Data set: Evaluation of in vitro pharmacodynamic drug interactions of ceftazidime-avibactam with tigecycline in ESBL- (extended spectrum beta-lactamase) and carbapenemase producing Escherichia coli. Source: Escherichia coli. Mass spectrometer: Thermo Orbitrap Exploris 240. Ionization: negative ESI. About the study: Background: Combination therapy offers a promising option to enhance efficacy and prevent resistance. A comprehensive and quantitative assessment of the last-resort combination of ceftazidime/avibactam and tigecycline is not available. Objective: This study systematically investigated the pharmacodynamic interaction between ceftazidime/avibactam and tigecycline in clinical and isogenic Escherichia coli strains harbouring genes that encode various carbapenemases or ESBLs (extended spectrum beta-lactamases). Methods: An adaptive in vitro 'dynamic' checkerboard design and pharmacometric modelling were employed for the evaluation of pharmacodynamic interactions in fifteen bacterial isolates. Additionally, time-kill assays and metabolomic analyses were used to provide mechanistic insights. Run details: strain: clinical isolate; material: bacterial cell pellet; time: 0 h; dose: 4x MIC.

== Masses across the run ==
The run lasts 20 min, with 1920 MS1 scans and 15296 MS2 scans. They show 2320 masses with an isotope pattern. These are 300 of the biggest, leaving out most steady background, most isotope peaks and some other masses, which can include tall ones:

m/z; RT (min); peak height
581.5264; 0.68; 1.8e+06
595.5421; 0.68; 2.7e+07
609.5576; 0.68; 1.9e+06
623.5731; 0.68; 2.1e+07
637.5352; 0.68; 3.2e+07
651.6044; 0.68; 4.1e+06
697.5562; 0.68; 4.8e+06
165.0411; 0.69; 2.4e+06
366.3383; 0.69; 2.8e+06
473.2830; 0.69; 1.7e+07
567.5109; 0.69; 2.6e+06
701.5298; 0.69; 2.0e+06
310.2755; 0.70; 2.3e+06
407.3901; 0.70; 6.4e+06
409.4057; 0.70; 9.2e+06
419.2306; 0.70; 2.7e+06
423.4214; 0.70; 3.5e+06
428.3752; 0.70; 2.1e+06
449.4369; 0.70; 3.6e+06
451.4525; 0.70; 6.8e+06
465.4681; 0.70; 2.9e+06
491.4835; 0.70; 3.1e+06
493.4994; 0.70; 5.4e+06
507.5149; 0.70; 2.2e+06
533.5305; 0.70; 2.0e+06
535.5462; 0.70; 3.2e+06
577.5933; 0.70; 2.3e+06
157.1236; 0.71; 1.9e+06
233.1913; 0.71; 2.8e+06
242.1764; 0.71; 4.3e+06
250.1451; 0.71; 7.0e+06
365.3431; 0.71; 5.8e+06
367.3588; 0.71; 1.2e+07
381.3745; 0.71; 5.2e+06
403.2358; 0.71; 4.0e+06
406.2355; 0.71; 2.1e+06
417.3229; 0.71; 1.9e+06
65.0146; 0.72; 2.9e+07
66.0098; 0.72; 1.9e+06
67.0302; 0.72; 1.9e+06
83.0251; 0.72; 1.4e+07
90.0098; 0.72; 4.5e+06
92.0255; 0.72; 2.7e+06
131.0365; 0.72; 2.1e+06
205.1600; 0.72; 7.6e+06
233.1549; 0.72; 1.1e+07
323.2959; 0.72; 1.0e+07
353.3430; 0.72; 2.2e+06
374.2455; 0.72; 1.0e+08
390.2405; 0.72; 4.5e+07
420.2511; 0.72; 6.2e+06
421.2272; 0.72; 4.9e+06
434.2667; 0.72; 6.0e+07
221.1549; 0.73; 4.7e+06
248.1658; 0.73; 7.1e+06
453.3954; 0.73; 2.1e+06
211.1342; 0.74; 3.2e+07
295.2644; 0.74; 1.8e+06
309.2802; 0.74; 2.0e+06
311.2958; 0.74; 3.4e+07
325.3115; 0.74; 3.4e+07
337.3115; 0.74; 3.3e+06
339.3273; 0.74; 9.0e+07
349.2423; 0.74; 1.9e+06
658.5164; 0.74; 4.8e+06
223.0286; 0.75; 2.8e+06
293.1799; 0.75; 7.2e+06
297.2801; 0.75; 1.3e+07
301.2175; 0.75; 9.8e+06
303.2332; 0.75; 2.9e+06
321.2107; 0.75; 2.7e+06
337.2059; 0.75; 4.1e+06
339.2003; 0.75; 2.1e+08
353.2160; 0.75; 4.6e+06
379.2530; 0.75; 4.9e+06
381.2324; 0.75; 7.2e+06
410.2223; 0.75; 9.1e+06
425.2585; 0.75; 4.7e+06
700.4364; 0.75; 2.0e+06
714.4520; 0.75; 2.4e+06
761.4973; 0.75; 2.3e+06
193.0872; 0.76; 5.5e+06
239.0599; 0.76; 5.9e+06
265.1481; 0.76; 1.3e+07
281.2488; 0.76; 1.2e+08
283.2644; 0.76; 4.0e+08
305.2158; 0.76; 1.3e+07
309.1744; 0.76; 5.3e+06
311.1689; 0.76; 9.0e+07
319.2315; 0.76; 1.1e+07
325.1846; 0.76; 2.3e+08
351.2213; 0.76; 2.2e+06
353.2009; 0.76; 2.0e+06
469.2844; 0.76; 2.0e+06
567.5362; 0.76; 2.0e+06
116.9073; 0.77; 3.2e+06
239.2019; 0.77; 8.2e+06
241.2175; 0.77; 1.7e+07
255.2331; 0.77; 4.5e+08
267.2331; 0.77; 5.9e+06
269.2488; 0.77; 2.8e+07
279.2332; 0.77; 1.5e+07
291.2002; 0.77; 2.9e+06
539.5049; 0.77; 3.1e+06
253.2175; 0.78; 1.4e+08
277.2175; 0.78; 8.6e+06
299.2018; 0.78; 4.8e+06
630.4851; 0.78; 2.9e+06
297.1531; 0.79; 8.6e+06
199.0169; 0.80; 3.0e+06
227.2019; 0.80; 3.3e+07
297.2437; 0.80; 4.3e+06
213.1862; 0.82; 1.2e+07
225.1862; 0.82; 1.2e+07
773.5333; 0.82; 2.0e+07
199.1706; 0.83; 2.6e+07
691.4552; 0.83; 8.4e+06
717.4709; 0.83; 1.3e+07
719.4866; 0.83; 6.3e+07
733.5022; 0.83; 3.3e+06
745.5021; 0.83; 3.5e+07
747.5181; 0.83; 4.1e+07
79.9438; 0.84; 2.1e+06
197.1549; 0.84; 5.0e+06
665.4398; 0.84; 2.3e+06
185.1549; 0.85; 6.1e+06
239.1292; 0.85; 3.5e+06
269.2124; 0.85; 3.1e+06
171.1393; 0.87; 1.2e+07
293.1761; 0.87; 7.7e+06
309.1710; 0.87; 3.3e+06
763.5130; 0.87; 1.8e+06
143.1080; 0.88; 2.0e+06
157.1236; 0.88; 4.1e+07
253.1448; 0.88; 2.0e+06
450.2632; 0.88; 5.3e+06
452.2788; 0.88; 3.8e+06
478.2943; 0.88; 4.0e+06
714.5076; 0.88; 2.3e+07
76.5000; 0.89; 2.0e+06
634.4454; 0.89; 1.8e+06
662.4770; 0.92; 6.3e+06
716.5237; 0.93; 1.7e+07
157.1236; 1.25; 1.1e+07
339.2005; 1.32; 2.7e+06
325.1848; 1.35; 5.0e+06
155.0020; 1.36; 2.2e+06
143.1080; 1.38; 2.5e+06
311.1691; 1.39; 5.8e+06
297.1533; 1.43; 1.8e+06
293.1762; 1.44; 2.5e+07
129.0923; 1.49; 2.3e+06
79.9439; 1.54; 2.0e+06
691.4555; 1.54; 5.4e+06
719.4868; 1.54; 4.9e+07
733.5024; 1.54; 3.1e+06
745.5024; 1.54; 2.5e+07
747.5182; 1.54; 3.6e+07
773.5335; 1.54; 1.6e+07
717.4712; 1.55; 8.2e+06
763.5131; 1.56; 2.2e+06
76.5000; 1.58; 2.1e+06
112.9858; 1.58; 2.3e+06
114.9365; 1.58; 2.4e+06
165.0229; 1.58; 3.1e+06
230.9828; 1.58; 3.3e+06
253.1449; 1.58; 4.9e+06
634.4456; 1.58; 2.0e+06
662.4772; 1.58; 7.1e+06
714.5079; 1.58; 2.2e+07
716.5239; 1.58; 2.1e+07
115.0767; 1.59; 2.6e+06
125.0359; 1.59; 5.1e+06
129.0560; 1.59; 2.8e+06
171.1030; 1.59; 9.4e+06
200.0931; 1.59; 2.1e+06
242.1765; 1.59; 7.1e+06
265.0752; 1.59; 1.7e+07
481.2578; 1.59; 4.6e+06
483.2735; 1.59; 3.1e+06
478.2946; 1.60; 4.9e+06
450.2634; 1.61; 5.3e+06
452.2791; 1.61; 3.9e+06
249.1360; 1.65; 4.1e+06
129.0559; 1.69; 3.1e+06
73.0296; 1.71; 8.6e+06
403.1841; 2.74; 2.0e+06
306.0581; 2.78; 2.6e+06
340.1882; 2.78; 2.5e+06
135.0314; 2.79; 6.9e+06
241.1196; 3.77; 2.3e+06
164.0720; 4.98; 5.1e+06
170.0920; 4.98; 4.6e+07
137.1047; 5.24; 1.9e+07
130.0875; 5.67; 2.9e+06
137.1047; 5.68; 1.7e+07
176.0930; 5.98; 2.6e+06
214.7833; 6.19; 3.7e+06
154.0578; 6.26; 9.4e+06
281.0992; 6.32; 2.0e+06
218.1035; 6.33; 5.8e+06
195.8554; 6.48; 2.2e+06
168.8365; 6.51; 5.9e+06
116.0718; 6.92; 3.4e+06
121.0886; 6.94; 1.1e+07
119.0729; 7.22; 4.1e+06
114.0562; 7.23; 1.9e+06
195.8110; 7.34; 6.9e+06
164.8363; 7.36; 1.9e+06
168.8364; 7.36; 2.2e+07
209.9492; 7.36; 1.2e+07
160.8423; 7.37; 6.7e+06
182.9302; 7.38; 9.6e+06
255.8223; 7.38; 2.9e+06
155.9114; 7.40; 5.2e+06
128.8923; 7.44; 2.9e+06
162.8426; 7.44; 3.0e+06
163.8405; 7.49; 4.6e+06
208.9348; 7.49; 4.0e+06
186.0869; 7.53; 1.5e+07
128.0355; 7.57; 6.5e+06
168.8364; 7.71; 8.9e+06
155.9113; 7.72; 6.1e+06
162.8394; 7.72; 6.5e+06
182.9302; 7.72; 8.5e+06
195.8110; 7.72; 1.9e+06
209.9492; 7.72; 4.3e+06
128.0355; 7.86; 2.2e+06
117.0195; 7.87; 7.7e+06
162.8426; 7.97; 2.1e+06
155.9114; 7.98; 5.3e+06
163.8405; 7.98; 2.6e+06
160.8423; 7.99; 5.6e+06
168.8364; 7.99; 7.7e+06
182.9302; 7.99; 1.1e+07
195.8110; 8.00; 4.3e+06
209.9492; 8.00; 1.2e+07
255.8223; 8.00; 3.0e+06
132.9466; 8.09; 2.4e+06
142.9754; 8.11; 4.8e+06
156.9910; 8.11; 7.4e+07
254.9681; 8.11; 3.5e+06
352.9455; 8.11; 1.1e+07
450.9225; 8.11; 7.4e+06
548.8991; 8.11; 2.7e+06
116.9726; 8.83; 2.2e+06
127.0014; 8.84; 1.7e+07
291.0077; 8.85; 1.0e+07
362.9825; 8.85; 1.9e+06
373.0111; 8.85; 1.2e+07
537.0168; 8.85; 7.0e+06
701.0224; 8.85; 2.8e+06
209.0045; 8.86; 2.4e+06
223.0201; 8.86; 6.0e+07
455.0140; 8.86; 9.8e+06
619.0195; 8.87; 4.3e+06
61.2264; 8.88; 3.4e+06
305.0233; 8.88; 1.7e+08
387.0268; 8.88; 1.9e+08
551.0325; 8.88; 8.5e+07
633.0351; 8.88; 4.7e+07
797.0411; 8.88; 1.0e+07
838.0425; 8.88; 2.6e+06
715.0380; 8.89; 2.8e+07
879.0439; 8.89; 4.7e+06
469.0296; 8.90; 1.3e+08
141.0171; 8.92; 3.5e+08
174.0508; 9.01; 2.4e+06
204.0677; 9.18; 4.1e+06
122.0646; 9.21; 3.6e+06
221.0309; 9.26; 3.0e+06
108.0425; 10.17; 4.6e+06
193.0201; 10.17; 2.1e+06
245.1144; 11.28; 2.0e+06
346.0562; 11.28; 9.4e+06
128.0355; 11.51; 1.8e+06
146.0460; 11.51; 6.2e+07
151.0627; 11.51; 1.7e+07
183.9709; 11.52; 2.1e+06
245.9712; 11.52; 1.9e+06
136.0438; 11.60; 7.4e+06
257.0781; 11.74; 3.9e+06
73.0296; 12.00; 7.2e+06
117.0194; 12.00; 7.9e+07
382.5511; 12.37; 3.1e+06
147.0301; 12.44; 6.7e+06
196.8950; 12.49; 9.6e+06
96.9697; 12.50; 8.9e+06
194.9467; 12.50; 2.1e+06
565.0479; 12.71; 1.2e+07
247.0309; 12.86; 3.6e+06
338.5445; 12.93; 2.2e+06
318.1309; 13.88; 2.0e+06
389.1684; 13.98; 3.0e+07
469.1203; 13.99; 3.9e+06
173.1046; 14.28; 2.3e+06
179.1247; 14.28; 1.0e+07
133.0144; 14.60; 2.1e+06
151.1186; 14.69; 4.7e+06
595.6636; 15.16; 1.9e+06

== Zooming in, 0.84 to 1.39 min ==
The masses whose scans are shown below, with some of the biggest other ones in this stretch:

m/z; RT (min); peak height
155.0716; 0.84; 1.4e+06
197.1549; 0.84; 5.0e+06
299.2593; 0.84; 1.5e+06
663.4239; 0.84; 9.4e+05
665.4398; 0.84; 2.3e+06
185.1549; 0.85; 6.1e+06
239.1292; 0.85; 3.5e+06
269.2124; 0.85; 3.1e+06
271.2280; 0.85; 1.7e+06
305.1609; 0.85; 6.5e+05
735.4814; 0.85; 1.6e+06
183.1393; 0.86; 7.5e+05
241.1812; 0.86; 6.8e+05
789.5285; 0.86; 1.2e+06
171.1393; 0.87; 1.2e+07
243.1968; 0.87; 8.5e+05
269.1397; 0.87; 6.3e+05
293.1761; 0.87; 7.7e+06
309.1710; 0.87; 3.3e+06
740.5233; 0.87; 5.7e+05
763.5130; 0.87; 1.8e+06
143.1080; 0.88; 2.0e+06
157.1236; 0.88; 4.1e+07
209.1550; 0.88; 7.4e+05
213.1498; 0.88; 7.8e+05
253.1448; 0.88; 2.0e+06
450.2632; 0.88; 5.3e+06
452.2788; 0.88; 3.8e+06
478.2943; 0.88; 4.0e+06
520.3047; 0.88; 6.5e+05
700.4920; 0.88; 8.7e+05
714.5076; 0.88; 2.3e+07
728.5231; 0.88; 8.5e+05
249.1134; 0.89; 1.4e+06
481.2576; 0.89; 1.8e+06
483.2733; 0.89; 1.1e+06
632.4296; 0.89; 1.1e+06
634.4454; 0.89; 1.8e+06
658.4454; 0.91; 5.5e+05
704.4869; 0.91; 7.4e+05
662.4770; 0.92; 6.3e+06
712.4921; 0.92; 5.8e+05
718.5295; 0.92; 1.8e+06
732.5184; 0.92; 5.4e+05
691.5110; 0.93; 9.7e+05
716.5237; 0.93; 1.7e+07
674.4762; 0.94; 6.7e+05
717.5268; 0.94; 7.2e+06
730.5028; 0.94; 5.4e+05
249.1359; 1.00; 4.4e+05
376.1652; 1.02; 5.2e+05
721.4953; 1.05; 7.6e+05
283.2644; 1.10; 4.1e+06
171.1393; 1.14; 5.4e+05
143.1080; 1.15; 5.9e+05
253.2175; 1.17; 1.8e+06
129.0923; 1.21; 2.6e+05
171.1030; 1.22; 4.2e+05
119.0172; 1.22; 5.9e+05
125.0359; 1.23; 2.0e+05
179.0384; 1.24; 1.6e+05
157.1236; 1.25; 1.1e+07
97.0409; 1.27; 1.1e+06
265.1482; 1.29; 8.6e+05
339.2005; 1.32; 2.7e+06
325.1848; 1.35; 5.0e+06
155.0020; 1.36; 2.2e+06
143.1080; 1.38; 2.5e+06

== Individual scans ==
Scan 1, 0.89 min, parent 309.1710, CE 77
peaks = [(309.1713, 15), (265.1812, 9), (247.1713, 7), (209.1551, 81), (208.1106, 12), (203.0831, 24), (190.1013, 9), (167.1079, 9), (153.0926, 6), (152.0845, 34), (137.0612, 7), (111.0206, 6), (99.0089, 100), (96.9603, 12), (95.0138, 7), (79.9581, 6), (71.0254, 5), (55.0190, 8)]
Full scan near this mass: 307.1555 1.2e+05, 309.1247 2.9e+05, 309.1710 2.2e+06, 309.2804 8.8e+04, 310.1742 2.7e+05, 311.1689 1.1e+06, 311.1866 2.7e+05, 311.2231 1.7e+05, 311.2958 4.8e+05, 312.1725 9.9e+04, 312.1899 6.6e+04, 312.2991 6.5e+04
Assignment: Composition C17H25O5-; not identified further. Confidence 1.00.
Peak formulas, by exact mass:
- 309.1713 = C17H25O5- (precursor)
- 265.1812 = C16H25O3- (loss of CO2)
- 247.1713 = C16H23O2- (loss of CH2O3)
- 209.1551 = C13H21O2- (loss of C4H4O3)
- 208.1106 = C12H16O3-•
- 167.1079 = C10H15O2- (loss of C7H10O3)
- 153.0926 = C9H13O2- (loss of C8H12O3)
- 152.0845 = C9H12O2-•
- 137.0612 = C8H9O2- (loss of C9H16O3)
- 99.0089 = C4H3O3-
- 95.0138 = C5H3O2-
- 55.0190 = C3H3O-

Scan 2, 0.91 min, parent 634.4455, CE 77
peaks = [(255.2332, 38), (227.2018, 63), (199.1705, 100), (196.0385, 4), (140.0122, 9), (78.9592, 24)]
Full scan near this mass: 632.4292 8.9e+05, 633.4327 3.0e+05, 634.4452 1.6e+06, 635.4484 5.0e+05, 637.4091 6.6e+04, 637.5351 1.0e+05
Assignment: PE 28:0, C33H66NO8P, [M-H]-; phosphatidylethanolamine by its class-specific fragments.
Peak formulas, by exact mass:
- 255.2332 = C16H31O2-
- 227.2018 = C14H27O2-
- 199.1705 = C12H23O2-
- 196.0385 = C5H11NO5P-
- 140.0122 = C2H7NO4P-
- 78.9592 = O3P-

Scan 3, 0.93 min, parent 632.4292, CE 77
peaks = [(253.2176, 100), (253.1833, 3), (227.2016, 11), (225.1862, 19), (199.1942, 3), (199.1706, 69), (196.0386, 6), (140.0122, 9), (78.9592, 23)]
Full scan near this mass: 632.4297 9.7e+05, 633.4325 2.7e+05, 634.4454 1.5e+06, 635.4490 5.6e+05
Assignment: Lipid: PE 12:0_16:1 (C33H64NO8P, [M-H]-). Double-bond positions are not determined.
Peak formulas, by exact mass:
- 253.2176 = C16H29O2-
- 227.2016 = C14H27O2-
- 225.1862 = C14H25O2-
- 199.1706 = C12H23O2-
- 196.0386 = C5H11NO5P-
- 140.0122 = C2H7NO4P-
- 78.9592 = O3P-

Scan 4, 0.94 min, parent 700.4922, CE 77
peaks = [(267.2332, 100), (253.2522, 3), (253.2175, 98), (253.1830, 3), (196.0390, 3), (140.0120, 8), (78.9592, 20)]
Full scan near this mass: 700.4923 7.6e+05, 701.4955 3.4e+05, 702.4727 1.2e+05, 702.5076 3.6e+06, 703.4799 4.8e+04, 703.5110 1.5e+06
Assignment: Lipid: PE 16:1_17:1 (C38H72NO8P, [M-H]-).
Peak formulas, by exact mass:
- 267.2332 = C17H31O2-
- 253.2175 = C16H29O2-
- 140.0120 = C2H7NO4P-
- 78.9592 = O3P-

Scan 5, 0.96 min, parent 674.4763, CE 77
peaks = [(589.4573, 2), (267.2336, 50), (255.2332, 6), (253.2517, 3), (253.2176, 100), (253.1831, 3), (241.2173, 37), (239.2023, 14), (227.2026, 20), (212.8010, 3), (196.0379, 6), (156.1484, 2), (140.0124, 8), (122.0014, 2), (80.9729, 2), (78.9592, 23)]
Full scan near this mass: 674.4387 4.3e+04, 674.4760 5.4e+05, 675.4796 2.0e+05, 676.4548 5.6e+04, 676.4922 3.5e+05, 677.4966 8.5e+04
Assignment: phosphatidylethanolamine; PE 31:1; C36H70NO8P; [M-H]-. Sum composition; the individual chains are not resolved.
Peak formulas, by exact mass:
- 267.2336 = C17H31O2-
- 255.2332 = C16H31O2-
- 253.2176 = C16H29O2-
- 241.2173 = C15H29O2-
- 239.2023 = C15H27O2-
- 227.2026 = C14H27O2-
- 196.0379 = C5H11NO5P-
- 140.0124 = C2H7NO4P-
- 78.9592 = O3P-

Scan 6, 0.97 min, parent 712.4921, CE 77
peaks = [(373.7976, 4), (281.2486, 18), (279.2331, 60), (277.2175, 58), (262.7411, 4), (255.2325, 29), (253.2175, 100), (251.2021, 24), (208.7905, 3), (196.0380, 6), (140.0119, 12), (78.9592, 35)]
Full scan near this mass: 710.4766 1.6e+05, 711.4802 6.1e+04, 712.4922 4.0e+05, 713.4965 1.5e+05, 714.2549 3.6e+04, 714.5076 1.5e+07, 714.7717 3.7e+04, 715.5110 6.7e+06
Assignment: [M-H]- of PE 34:3, C39H72NO8P (rule-based lipid annotation).
Peak formulas, by exact mass:
- 281.2486 = C18H33O2-
- 279.2331 = C18H31O2-
- 277.2175 = C18H29O2-
- 255.2325 = C16H31O2-
- 253.2175 = C16H29O2-
- 251.2021 = C16H27O2-
- 196.0380 = C5H11NO5P-
- 140.0119 = C2H7NO4P-
- 78.9592 = O3P-

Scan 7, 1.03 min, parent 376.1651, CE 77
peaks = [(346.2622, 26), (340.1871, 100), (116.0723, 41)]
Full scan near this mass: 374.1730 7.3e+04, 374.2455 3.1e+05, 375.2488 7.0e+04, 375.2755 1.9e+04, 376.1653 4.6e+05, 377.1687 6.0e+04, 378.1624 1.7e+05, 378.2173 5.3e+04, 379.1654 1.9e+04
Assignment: Likely formula C16H27N3O5 ([M+Cl]-, ion C16H27ClN3O5-). Another ion of the same compound would help confirm this. Confidence 0.91.
Peak formulas, by exact mass:
- 340.1871 = C16H26N3O5- (loss of HCl)
- 116.0723 = C5H10NO2-

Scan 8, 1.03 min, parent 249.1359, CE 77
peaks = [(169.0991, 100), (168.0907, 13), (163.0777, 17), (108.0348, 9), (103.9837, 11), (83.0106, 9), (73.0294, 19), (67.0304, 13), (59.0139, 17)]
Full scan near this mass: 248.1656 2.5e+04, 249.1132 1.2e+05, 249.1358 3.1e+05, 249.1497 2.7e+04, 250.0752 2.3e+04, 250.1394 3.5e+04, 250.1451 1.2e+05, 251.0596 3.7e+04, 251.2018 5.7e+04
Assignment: Likely formula C12H18N4O2 ([M-H]-, ion C12H17N4O2-). Confidence 0.97.
Structure candidates for C12H18N4O2 [M-H]-, most likely first:
- 0.48 Cyclo(histidyl-leucyl), CC(C)CC1NC(=O)C(Cc2cnc[nH]2)NC1=O
- 0.04 3,6-diethoxy-2-(1H-imidazol-5-ylmethyl)-2,5-dihydropyrazine, CCOC1=NC(Cc2cnc[nH]2)C(OCC)=NC1
- 0.48 none of these
Peak formulas, by exact mass:
- 169.0991 = C8H13N2O2- (loss of C4H4N2)
- 168.0907 = C8H12N2O2-•
- 73.0294 = C3H5O2- (loss of C9H12N4)
- 67.0304 = C3H3N2- (loss of C9H14N2O2)
- 59.0139 = C2H3O2- (loss of C10H14N4)

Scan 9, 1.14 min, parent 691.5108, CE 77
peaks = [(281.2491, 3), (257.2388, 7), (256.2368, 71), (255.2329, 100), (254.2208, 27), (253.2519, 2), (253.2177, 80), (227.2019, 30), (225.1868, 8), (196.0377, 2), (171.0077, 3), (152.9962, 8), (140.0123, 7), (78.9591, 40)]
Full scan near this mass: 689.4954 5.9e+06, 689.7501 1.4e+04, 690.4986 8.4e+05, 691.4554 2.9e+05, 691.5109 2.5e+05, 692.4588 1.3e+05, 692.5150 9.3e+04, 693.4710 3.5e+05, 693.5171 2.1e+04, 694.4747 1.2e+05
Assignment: Likely the lipid PE 32:0 (C37H74NO8P, [M-H]-). The selected precursor is its M+1 isotope peak. Confidence 0.78. The spectrum may be mixed.

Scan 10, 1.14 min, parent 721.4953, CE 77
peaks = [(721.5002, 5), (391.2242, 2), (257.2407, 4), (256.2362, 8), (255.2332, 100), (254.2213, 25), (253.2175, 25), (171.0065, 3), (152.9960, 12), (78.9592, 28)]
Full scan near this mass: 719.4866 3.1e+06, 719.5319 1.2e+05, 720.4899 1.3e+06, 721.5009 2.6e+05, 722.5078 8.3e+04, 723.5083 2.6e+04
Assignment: Tentative composition C38H72O10P-.

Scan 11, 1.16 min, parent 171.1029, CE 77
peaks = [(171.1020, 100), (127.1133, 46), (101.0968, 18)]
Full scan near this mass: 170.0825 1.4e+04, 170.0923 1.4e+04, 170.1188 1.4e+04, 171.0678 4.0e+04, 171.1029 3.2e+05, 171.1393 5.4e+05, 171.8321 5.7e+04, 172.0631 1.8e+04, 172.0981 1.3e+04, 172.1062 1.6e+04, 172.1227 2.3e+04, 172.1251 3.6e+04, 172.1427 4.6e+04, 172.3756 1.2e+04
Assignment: Composition C9H15O3-; not identified further. A better scan would help confirm this. Confidence 0.93. The spectrum may be mixed.
Peak formulas, by exact mass:
- 171.1020 = C9H15O3- (precursor)
- 127.1133 = C8H15O- (loss of CO2)
- 101.0968 = C6H13O- (loss of C3H2O2)

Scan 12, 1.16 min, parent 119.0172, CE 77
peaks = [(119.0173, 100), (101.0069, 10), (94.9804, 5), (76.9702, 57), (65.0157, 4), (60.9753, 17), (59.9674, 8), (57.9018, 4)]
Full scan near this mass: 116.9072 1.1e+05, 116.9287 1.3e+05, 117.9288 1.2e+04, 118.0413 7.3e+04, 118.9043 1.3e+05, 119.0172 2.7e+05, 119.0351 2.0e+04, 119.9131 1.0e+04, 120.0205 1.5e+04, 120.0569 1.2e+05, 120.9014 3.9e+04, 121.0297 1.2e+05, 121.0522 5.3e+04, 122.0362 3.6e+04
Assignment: Tentative composition C4H7O2S-. Confidence 0.51.
Peak formulas, by exact mass:
- 119.0173 = C4H7O2S- (precursor)
- 101.0069 = C4H5OS- (loss of H2O)
- 76.9702 = CHO2S- (loss of C3H6)
- 60.9753 = CHOS- (loss of C3H6O)

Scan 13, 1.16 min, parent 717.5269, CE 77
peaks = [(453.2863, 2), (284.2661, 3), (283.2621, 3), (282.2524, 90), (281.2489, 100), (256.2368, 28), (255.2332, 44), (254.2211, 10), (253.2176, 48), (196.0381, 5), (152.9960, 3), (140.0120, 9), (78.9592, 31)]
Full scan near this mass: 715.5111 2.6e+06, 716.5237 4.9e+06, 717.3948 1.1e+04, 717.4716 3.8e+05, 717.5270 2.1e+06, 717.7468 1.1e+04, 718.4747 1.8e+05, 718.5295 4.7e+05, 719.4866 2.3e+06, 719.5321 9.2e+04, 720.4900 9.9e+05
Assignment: Likely the lipid PE 34:1 (C39H76NO8P, [M-H]-). The selected precursor is its M+1 isotope peak. Confidence 0.79.

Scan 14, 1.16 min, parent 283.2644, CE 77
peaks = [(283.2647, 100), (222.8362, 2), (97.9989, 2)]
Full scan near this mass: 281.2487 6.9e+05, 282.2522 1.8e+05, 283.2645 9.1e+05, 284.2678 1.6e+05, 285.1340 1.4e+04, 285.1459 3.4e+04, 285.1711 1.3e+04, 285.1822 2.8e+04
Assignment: Composition C18H35O2-; not identified further. A better scan would help confirm this.

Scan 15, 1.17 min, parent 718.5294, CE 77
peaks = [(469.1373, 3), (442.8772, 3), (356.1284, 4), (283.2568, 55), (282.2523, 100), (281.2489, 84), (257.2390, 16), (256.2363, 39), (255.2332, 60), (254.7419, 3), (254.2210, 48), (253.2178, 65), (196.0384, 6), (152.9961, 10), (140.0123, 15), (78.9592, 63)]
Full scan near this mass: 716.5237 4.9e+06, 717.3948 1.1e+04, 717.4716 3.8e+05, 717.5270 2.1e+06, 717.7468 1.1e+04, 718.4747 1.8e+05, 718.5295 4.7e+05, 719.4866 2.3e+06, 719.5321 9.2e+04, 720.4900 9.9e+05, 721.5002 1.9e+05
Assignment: Composition C39H75NO8P-; not identified further. Confidence 0.95. Likely class: Glycerophospholipids. The selected precursor is its M+2 isotope peak.

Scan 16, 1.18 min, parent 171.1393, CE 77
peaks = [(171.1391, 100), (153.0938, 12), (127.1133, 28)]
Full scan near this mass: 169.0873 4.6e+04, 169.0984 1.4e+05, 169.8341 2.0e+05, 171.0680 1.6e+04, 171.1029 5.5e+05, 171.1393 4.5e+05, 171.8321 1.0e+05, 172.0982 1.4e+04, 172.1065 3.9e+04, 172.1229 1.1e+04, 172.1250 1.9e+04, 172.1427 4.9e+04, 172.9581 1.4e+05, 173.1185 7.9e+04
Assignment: Composition C10H19O2-; not identified further. A better scan would help confirm this. Confidence 0.96. The spectrum may be mixed.
Peak formulas, by exact mass:
- 171.1391 = C10H19O2- (precursor)
- 127.1133 = C8H15O- (loss of C2H4O)

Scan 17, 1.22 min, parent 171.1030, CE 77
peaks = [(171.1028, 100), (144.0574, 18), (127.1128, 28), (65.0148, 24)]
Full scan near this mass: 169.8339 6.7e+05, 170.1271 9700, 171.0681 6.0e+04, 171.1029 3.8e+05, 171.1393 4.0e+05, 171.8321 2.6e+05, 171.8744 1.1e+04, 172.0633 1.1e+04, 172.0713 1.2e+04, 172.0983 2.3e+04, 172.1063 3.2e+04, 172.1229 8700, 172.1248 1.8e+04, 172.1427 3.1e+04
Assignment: Composition C9H15O3-; not identified further. A better scan would help confirm this. The spectrum may be mixed.

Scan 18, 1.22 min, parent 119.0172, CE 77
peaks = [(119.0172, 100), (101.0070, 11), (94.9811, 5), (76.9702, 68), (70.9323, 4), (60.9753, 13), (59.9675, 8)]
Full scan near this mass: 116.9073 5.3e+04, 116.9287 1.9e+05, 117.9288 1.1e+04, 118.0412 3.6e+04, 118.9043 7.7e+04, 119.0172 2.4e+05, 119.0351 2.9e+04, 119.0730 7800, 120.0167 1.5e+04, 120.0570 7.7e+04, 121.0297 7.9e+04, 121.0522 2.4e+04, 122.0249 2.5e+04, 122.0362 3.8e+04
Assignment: Tentative composition C4H7O2S-. Confidence 0.51. Likely class: Sulfonyls.
Peak formulas, by exact mass:
- 119.0172 = C4H7O2S- (precursor)
- 101.0070 = C4H5OS- (loss of H2O)
- 76.9702 = CHO2S- (loss of C3H6)
- 60.9753 = CHOS- (loss of C3H6O)

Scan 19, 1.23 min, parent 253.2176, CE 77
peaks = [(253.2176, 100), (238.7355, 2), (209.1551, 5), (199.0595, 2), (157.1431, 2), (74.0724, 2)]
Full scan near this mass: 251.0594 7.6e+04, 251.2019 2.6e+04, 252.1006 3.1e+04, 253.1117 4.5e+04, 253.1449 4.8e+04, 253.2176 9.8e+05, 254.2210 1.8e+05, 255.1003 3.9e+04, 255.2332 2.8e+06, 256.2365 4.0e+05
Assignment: Composition C16H29O2-; not identified further. May be an in-source fragment.

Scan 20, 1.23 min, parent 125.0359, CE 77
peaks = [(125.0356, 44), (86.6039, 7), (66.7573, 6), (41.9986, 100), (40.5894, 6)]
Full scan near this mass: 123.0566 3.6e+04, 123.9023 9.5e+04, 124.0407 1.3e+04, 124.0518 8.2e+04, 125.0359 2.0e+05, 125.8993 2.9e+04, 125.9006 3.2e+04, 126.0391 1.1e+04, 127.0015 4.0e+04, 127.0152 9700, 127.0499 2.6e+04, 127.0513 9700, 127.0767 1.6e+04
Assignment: Composition C5H5N2O2-; not identified further. A better scan would help confirm this. Confidence 0.98.
Structure candidates for C5H6N2O2 [M-H]-, most likely first:
- 0.43 Thymine, Cc1cnc(O)nc1O
- 0.04 6-methyl-1H-pyrimidine-2,4-dione, Cc1cc(=O)[nH]c(=O)[nH]1
- 0.04 2-methylimidazole-2-carboxylic acid, CC1(C(=O)O)N=CC=N1
- 0.49 none of these
Peak formulas, by exact mass:
- 125.0356 = C5H5N2O2- (precursor)
- 41.9986 = CNO- (loss of C4H5NO)

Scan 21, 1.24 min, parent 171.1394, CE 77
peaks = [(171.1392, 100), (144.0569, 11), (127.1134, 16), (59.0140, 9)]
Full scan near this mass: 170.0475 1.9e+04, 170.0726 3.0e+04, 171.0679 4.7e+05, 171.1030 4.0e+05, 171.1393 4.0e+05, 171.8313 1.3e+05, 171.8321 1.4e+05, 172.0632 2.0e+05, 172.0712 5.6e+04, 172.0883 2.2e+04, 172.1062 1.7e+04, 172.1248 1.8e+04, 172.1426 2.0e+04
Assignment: Likely formula C10H20O2 ([M-H]-, ion C10H19O2-). Confidence 0.85. The spectrum may be mixed.
Structure candidates for C10H20O2 [M-H]-, most likely first:
- 0.06 4-methyl-2-(propan-2-yl)hexanoic acid, CCC(C)CC(C(=O)O)C(C)C
- 0.04 2,4-dimethyl-2-propan-2-ylpentanoic acid, CC(C)CC(C)(C(=O)O)C(C)C
- 0.03 CCCCCC(CC)OC(C)=O
- 0.87 none of these
Peak formulas, by exact mass:
- 171.1392 = C10H19O2- (precursor)
- 127.1134 = C8H15O- (loss of C2H4O)
- 59.0140 = C2H3O2- (loss of C8H16)

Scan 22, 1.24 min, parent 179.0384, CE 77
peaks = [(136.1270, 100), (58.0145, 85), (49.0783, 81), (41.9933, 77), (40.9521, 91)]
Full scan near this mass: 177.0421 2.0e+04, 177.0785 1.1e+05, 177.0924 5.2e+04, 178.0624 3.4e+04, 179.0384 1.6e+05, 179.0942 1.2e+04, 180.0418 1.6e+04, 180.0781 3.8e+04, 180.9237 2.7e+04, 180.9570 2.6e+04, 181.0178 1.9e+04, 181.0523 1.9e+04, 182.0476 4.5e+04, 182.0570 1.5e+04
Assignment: Tentative composition C6H11O4S-. A better scan would help confirm this. Some main peaks are unassigned, so the spectrum may be mixed.

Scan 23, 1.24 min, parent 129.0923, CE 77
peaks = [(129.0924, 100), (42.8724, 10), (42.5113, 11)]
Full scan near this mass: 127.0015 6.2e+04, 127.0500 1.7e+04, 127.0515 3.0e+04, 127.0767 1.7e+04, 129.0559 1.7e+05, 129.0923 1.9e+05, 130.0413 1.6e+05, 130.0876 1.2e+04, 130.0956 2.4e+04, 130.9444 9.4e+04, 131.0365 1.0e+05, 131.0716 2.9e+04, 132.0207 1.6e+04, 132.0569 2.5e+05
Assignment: Composition C7H13O2-; not identified further. A better scan would help confirm this.

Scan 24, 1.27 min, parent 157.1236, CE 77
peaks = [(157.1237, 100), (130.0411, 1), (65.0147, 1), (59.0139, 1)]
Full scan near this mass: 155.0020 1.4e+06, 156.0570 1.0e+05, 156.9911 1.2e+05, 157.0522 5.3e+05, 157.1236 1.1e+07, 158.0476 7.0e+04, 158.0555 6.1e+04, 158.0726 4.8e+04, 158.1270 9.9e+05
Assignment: Likely formula C9H18O2 ([M-H]-, ion C9H17O2-).

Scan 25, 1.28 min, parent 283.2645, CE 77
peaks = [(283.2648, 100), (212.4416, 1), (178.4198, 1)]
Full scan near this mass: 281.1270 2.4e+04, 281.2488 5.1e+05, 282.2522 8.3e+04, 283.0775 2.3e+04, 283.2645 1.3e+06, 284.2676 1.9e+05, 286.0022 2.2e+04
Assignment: Tentative composition C18H35O2-. A better scan would help confirm this.

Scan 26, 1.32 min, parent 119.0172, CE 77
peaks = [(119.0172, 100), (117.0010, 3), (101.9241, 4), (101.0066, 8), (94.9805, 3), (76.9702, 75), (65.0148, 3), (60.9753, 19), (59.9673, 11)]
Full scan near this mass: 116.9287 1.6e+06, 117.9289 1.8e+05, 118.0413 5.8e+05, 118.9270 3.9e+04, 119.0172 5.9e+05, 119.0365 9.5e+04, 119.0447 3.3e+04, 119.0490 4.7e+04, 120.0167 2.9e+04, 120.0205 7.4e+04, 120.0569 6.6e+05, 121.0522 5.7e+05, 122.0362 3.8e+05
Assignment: Tentative composition C4H7O2S-. Confidence 0.51.
Peak formulas, by exact mass:
- 119.0172 = C4H7O2S- (precursor)
- 101.0066 = C4H5OS- (loss of H2O)
- 76.9702 = CHO2S- (loss of C3H6)
- 60.9753 = CHOS- (loss of C3H6O)

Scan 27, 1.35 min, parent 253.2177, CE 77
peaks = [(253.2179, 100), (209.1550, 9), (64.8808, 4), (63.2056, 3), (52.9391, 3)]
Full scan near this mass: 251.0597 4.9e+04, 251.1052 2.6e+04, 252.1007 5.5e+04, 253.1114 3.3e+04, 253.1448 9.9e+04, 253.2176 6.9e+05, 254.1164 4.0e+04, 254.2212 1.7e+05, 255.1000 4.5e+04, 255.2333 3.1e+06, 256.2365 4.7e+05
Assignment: Composition C16H29O2-; not identified further. A better scan would help confirm this.

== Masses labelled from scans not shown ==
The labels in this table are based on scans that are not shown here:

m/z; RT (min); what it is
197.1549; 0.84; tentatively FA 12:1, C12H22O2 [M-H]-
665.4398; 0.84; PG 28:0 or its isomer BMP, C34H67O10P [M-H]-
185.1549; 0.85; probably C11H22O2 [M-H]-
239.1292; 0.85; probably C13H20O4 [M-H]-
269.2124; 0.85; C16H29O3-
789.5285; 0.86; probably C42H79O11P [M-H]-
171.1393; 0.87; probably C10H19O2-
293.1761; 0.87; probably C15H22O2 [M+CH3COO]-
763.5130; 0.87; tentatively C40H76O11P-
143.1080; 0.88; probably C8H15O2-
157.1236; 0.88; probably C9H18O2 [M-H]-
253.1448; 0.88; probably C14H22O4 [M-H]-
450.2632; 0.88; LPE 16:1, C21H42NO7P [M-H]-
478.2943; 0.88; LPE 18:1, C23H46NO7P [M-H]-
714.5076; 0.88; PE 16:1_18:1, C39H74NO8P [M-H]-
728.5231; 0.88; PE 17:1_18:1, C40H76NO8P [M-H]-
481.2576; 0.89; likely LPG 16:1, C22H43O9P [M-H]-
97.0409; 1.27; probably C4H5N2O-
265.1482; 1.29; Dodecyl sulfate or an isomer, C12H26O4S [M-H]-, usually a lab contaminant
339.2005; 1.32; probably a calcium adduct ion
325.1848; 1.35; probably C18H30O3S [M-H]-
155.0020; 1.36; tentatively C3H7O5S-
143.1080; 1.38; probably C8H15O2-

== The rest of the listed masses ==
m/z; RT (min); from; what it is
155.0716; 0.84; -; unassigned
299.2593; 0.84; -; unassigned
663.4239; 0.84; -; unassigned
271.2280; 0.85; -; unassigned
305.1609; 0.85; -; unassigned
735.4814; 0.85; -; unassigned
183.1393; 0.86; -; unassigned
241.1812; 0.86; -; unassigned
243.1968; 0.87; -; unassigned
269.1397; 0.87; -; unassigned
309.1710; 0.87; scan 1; C17H25O5-
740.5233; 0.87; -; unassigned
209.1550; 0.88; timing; probably an in-source fragment of the molecule that gives 309.1710 (C17H25O5-)
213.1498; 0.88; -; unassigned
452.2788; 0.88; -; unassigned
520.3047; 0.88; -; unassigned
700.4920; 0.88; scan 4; PE 16:1_17:1, C38H72NO8P [M-H]-
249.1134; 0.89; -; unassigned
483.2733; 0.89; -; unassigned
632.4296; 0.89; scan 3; PE 12:0_16:1, C33H64NO8P [M-H]-
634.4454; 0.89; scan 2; PE 28:0, C33H66NO8P [M-H]-
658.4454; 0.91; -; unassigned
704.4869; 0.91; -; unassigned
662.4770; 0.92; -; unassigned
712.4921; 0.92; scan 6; PE 34:3, C39H72NO8P [M-H]-
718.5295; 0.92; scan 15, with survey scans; probably an isotope peak of 716.5237
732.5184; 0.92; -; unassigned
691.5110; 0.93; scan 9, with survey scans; probably an isotope peak of 688.4920
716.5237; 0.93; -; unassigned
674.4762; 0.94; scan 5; PE 31:1, C36H70NO8P [M-H]-
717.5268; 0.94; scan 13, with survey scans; probably an isotope peak of 716.5237
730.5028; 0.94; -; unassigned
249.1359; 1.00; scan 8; probably C12H18N4O2 [M-H]-
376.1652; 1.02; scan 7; probably C16H27N3O5 [M+Cl]-
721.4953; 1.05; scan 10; perhaps an isotope peak of C38H72O10P-
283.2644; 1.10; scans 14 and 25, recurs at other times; probably C18H35O2- (perhaps background, or a peak's tail)
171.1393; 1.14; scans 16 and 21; probably C10H20O2 [M-H]- (the spectrum may be mixed)
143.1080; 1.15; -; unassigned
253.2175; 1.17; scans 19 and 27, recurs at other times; probably C16H29O2- (perhaps background, or a peak's tail)
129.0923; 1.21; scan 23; probably C7H13O2-
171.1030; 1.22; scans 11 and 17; probably C9H15O3- (the spectrum may be mixed)
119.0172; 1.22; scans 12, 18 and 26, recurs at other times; tentatively C4H7O2S- (perhaps background, or a peak's tail)
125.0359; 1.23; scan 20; probably C5H5N2O2-
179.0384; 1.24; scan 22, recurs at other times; tentatively C6H11O4S- (the spectrum may be mixed) (perhaps background, or a peak's tail)
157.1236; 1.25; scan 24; probably C9H18O2 [M-H]-